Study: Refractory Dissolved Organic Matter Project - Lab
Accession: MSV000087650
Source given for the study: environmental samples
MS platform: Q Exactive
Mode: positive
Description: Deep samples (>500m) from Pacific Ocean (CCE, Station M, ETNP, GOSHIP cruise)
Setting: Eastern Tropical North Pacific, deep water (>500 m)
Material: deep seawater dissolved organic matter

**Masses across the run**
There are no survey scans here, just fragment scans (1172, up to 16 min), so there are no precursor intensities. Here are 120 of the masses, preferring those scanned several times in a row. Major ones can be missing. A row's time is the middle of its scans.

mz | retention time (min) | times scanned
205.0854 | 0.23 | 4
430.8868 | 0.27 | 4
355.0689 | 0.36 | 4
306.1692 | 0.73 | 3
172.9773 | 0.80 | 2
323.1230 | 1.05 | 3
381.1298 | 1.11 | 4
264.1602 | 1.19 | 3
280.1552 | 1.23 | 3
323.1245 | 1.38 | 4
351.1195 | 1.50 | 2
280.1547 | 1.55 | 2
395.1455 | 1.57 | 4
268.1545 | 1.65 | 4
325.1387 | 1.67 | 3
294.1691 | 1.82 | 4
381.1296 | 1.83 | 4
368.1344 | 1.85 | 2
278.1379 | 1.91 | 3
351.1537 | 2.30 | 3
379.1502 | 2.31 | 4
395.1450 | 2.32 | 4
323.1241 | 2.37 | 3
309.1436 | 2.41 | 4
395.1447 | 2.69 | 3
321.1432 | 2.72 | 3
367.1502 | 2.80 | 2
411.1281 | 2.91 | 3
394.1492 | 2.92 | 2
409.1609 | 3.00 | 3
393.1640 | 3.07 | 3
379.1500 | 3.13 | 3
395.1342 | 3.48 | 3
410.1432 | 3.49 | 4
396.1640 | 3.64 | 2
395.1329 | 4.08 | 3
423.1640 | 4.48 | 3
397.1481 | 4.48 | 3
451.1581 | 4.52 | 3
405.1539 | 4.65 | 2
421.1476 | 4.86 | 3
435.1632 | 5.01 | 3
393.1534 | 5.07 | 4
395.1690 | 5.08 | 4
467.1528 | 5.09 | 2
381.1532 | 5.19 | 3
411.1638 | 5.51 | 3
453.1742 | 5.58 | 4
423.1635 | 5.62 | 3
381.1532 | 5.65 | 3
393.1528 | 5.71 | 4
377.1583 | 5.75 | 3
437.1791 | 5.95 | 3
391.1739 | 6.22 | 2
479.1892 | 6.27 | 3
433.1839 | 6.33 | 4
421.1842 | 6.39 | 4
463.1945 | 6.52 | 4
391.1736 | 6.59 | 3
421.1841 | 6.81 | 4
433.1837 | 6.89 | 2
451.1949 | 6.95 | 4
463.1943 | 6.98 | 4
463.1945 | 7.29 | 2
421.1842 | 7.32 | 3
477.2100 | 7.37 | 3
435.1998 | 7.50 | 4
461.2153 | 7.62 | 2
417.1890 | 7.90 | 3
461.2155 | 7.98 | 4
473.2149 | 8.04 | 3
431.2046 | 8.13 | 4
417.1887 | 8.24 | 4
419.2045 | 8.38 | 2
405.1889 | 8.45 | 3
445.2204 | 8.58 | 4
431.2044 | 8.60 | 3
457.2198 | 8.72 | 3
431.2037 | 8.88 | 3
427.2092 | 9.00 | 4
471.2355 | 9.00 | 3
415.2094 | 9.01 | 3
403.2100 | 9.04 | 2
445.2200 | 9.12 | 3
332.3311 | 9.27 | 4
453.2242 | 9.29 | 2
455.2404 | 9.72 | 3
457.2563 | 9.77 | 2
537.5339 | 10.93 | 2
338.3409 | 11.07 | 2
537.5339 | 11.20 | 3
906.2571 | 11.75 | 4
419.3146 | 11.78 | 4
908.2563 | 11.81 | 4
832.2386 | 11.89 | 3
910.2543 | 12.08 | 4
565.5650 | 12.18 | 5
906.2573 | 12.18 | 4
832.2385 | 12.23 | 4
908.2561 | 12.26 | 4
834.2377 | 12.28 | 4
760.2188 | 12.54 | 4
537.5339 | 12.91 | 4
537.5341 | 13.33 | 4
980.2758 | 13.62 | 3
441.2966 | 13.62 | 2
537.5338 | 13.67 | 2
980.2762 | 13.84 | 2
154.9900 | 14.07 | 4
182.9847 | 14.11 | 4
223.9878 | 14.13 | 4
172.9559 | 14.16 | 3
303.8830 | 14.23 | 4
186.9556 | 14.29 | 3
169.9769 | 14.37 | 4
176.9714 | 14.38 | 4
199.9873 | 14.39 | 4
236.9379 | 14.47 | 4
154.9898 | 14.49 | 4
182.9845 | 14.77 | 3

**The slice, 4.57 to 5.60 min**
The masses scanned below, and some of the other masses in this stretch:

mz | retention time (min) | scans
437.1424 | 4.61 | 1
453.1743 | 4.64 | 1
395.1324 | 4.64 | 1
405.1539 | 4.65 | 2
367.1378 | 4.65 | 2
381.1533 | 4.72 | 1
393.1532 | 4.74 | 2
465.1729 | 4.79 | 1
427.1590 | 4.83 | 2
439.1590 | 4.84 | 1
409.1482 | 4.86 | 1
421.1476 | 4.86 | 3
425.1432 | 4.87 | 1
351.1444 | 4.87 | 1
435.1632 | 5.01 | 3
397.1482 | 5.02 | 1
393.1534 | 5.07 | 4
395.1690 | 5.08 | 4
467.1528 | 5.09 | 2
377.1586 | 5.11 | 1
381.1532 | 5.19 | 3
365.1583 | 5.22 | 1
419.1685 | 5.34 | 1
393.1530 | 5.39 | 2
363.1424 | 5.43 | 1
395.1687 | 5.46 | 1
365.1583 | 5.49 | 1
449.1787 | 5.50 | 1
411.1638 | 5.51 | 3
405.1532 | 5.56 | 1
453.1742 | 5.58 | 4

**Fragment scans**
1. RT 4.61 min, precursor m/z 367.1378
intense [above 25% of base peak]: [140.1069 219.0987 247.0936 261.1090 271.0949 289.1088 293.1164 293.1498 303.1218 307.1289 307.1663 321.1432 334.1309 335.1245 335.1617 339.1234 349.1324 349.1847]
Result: Reads as calcium adduct ion (CaC13H26N3O5Na+). (p = 0.56)

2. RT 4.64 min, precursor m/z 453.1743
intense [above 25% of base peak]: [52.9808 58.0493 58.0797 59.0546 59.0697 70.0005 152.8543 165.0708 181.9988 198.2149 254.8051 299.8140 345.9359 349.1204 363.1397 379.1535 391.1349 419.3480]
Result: Ion formula probably C22H29O10+. This ion alone may not settle the call.

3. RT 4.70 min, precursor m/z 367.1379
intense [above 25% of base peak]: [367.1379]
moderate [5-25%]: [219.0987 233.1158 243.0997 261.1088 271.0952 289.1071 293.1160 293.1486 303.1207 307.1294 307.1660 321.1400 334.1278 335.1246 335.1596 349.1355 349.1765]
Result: C18H23O8+; most likely C18H22O8 as [M+H]+. No structure assigned.

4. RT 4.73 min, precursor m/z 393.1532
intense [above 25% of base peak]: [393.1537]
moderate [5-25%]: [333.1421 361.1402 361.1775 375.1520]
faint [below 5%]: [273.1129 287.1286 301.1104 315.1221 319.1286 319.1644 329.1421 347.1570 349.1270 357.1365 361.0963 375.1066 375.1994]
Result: Composition C20H25O8+; not identified further. A better scan would help confirm this.

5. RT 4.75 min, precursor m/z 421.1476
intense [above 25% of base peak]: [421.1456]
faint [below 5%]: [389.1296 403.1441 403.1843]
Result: Composition C21H25O9+; not identified further. A better scan would help confirm this.

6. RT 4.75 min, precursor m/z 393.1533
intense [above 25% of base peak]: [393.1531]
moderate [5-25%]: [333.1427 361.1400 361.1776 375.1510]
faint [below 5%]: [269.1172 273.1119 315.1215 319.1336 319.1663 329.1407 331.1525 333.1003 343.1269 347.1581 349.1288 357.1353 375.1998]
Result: Composition C20H25O8+; not identified further. A better scan would help confirm this.

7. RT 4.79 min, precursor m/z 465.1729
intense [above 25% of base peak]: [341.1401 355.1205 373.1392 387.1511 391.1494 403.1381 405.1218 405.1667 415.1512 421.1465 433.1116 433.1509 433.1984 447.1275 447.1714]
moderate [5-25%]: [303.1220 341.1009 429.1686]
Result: Ion formula probably C23H29O10+. A better scan would help confirm this.

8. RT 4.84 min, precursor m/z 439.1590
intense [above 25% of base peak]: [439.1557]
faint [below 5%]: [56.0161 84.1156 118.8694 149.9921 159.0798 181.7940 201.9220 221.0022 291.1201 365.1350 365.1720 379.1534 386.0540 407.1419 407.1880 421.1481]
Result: Ion formula probably C21H27O10+. This ion alone may not settle the call.

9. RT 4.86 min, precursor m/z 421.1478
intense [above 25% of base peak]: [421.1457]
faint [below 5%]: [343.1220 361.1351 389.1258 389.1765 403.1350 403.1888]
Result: Composition C21H25O9+; not identified further. A better scan would help confirm this.

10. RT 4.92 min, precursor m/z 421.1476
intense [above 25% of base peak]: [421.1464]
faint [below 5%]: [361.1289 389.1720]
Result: Composition C21H25O9+; not identified further. A better scan would help confirm this.

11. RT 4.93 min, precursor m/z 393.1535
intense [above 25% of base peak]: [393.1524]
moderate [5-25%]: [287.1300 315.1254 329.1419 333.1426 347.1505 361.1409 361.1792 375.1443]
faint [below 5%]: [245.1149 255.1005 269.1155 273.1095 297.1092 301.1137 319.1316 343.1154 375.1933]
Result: Composition C20H25O8+; not identified further. A better scan would help confirm this.

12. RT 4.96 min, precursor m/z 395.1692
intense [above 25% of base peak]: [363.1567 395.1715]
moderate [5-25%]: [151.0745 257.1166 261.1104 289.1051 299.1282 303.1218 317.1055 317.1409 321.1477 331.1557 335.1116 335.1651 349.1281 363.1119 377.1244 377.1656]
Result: C20H27O8+; most likely C20H26O8 as [M+H]+. No structure assigned.

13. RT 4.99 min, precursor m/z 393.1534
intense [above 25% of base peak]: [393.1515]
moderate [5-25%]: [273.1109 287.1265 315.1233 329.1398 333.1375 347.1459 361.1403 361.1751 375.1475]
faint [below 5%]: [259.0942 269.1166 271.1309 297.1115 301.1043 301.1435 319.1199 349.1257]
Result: Composition C20H25O8+; not identified further. A better scan would help confirm this.

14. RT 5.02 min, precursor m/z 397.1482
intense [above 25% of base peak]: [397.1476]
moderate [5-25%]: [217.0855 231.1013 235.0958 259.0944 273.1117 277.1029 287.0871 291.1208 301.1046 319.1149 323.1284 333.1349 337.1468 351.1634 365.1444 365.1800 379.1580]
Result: Ion formula probably C19H25O9+.

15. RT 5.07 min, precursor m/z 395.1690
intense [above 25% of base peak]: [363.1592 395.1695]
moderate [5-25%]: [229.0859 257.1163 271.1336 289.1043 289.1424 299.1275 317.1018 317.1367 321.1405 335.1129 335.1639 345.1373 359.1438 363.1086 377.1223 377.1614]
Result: C20H27O8+; most likely C20H26O8 as [M+H]+. No structure assigned.

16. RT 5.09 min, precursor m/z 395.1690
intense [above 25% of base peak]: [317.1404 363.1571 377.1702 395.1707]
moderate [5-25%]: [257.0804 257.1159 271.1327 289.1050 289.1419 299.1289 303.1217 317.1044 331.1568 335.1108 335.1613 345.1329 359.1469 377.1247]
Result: Composition C20H27O8+; not identified further. A better scan would help confirm this.

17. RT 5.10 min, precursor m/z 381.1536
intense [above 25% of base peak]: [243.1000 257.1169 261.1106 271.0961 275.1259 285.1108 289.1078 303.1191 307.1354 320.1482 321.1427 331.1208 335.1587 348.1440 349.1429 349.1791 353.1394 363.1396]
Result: No formula scored well. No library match.

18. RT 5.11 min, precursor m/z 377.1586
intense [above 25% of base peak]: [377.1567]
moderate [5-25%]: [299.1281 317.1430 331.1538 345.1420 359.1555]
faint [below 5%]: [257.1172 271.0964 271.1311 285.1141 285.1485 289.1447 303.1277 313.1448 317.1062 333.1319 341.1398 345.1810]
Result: Composition C20H25O7+; not identified further. A better scan would help confirm this.

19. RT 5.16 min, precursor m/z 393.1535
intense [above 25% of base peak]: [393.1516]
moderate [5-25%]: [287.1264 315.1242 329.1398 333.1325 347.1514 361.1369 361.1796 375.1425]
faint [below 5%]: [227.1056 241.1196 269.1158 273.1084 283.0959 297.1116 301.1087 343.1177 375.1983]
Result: C20H25O8+; most likely C20H24O8 as [M+H]+. No structure assigned.

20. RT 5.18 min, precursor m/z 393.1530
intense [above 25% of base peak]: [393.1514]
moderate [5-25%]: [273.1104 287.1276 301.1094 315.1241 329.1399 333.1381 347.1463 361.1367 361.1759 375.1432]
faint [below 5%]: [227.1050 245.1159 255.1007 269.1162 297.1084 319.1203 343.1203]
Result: C20H25O8+; most likely C20H24O8 as [M+H]+. No structure assigned.

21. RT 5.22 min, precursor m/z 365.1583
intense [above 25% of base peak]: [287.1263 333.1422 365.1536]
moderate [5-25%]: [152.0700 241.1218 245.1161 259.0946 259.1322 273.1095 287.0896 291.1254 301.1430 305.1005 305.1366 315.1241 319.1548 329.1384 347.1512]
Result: Mass differences fit C2H4O2 to 305.1366. Fragments with one fitting formula: 152.0700 C8H10NO2+. No formula scored well. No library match.

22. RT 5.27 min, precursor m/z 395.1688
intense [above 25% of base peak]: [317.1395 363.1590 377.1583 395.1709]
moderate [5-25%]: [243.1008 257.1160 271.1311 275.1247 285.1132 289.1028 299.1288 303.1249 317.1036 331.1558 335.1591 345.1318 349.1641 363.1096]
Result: C20H27O8+; most likely C20H26O8 as [M+H]+. No structure assigned.

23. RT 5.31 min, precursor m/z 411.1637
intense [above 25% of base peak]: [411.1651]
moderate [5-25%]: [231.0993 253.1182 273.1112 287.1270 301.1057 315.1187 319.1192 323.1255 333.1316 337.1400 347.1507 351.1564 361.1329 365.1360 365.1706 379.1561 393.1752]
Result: Composition C20H27O9+; not identified further. A better scan would help confirm this.

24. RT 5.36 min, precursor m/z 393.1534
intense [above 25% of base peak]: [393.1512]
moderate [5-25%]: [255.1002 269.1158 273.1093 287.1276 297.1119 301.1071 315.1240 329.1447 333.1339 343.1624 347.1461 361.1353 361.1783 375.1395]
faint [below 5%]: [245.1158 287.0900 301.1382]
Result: Composition C20H25O8+; not identified further. A better scan would help confirm this.

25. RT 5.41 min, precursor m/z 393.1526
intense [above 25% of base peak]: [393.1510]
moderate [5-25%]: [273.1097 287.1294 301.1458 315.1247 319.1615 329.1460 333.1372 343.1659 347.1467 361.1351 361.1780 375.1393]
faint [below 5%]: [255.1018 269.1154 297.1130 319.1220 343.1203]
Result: Composition C20H25O8+; not identified further. A better scan would help confirm this.

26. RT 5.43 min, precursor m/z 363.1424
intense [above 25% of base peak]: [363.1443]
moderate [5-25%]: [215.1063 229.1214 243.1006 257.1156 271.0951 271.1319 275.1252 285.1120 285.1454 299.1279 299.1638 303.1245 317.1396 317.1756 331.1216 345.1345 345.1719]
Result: C19H23O7+; most likely C19H22O7 as [M+H]+. No structure assigned.

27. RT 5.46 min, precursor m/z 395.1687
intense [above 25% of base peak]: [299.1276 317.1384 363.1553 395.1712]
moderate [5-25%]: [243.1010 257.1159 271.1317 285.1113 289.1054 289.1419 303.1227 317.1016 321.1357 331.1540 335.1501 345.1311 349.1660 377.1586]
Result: C20H27O8+; most likely C20H26O8 as [M+H]+. No structure assigned. (p = 0.96).
Peak formulas, by exact mass: 243.1010 C15H15O3+; 257.1159 C16H17O3+; 271.1317 C17H19O3+; 285.1113 C17H17O4+; 289.1054 C16H17O5+; 289.1419 C17H21O4+; 299.1276 C18H19O4+; 317.1016 C17H17O6+; 345.1311 C19H21O6+; 377.1586 C20H25O7+; 395.1712 C20H27O8+ precursor

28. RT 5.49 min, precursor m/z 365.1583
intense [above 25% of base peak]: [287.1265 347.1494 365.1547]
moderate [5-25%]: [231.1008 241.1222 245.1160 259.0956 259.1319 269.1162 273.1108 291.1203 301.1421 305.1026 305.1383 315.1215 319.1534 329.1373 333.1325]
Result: Mass differences fit CH4O to 333.1325, 2 H2O to 329.1373, CH2O2 to 319.1534, CH2O2 + H2O to 301.1421. No formula scored well. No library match.

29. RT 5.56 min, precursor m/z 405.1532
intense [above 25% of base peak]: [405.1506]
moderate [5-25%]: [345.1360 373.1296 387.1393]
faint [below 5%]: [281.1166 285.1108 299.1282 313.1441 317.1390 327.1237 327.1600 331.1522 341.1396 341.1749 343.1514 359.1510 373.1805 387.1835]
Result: Composition C21H25O8+; not identified further. A better scan would help confirm this.

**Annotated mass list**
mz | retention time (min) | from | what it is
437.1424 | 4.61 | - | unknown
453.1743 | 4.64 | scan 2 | tentatively C22H29O10+
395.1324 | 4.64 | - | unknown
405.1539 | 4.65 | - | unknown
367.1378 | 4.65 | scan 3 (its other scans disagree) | probably C18H22O8 [M+H]+
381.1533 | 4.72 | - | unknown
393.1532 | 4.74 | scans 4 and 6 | probably C20H25O8+
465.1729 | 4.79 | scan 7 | tentatively C23H29O10+
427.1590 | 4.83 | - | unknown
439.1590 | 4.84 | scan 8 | tentatively C21H27O10+
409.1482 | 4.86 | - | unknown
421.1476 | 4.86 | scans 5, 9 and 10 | probably C21H25O9+
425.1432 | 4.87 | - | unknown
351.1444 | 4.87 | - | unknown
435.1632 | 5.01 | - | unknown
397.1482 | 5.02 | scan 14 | tentatively C19H25O9+
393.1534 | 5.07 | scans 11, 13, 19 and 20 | probably C20H24O8 [M+H]+
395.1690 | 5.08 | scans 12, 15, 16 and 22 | probably C20H26O8 [M+H]+
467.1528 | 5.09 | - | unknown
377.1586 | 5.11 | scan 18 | probably C20H25O7+
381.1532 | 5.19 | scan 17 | unknown
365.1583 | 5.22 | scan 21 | unknown
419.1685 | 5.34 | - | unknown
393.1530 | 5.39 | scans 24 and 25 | probably C20H25O8+
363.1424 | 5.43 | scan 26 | probably C19H22O7 [M+H]+
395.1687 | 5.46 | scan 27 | probably C20H26O8 [M+H]+
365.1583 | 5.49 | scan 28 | unknown
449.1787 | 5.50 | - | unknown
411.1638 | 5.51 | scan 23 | probably C20H27O9+
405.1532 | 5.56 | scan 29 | probably C21H25O8+
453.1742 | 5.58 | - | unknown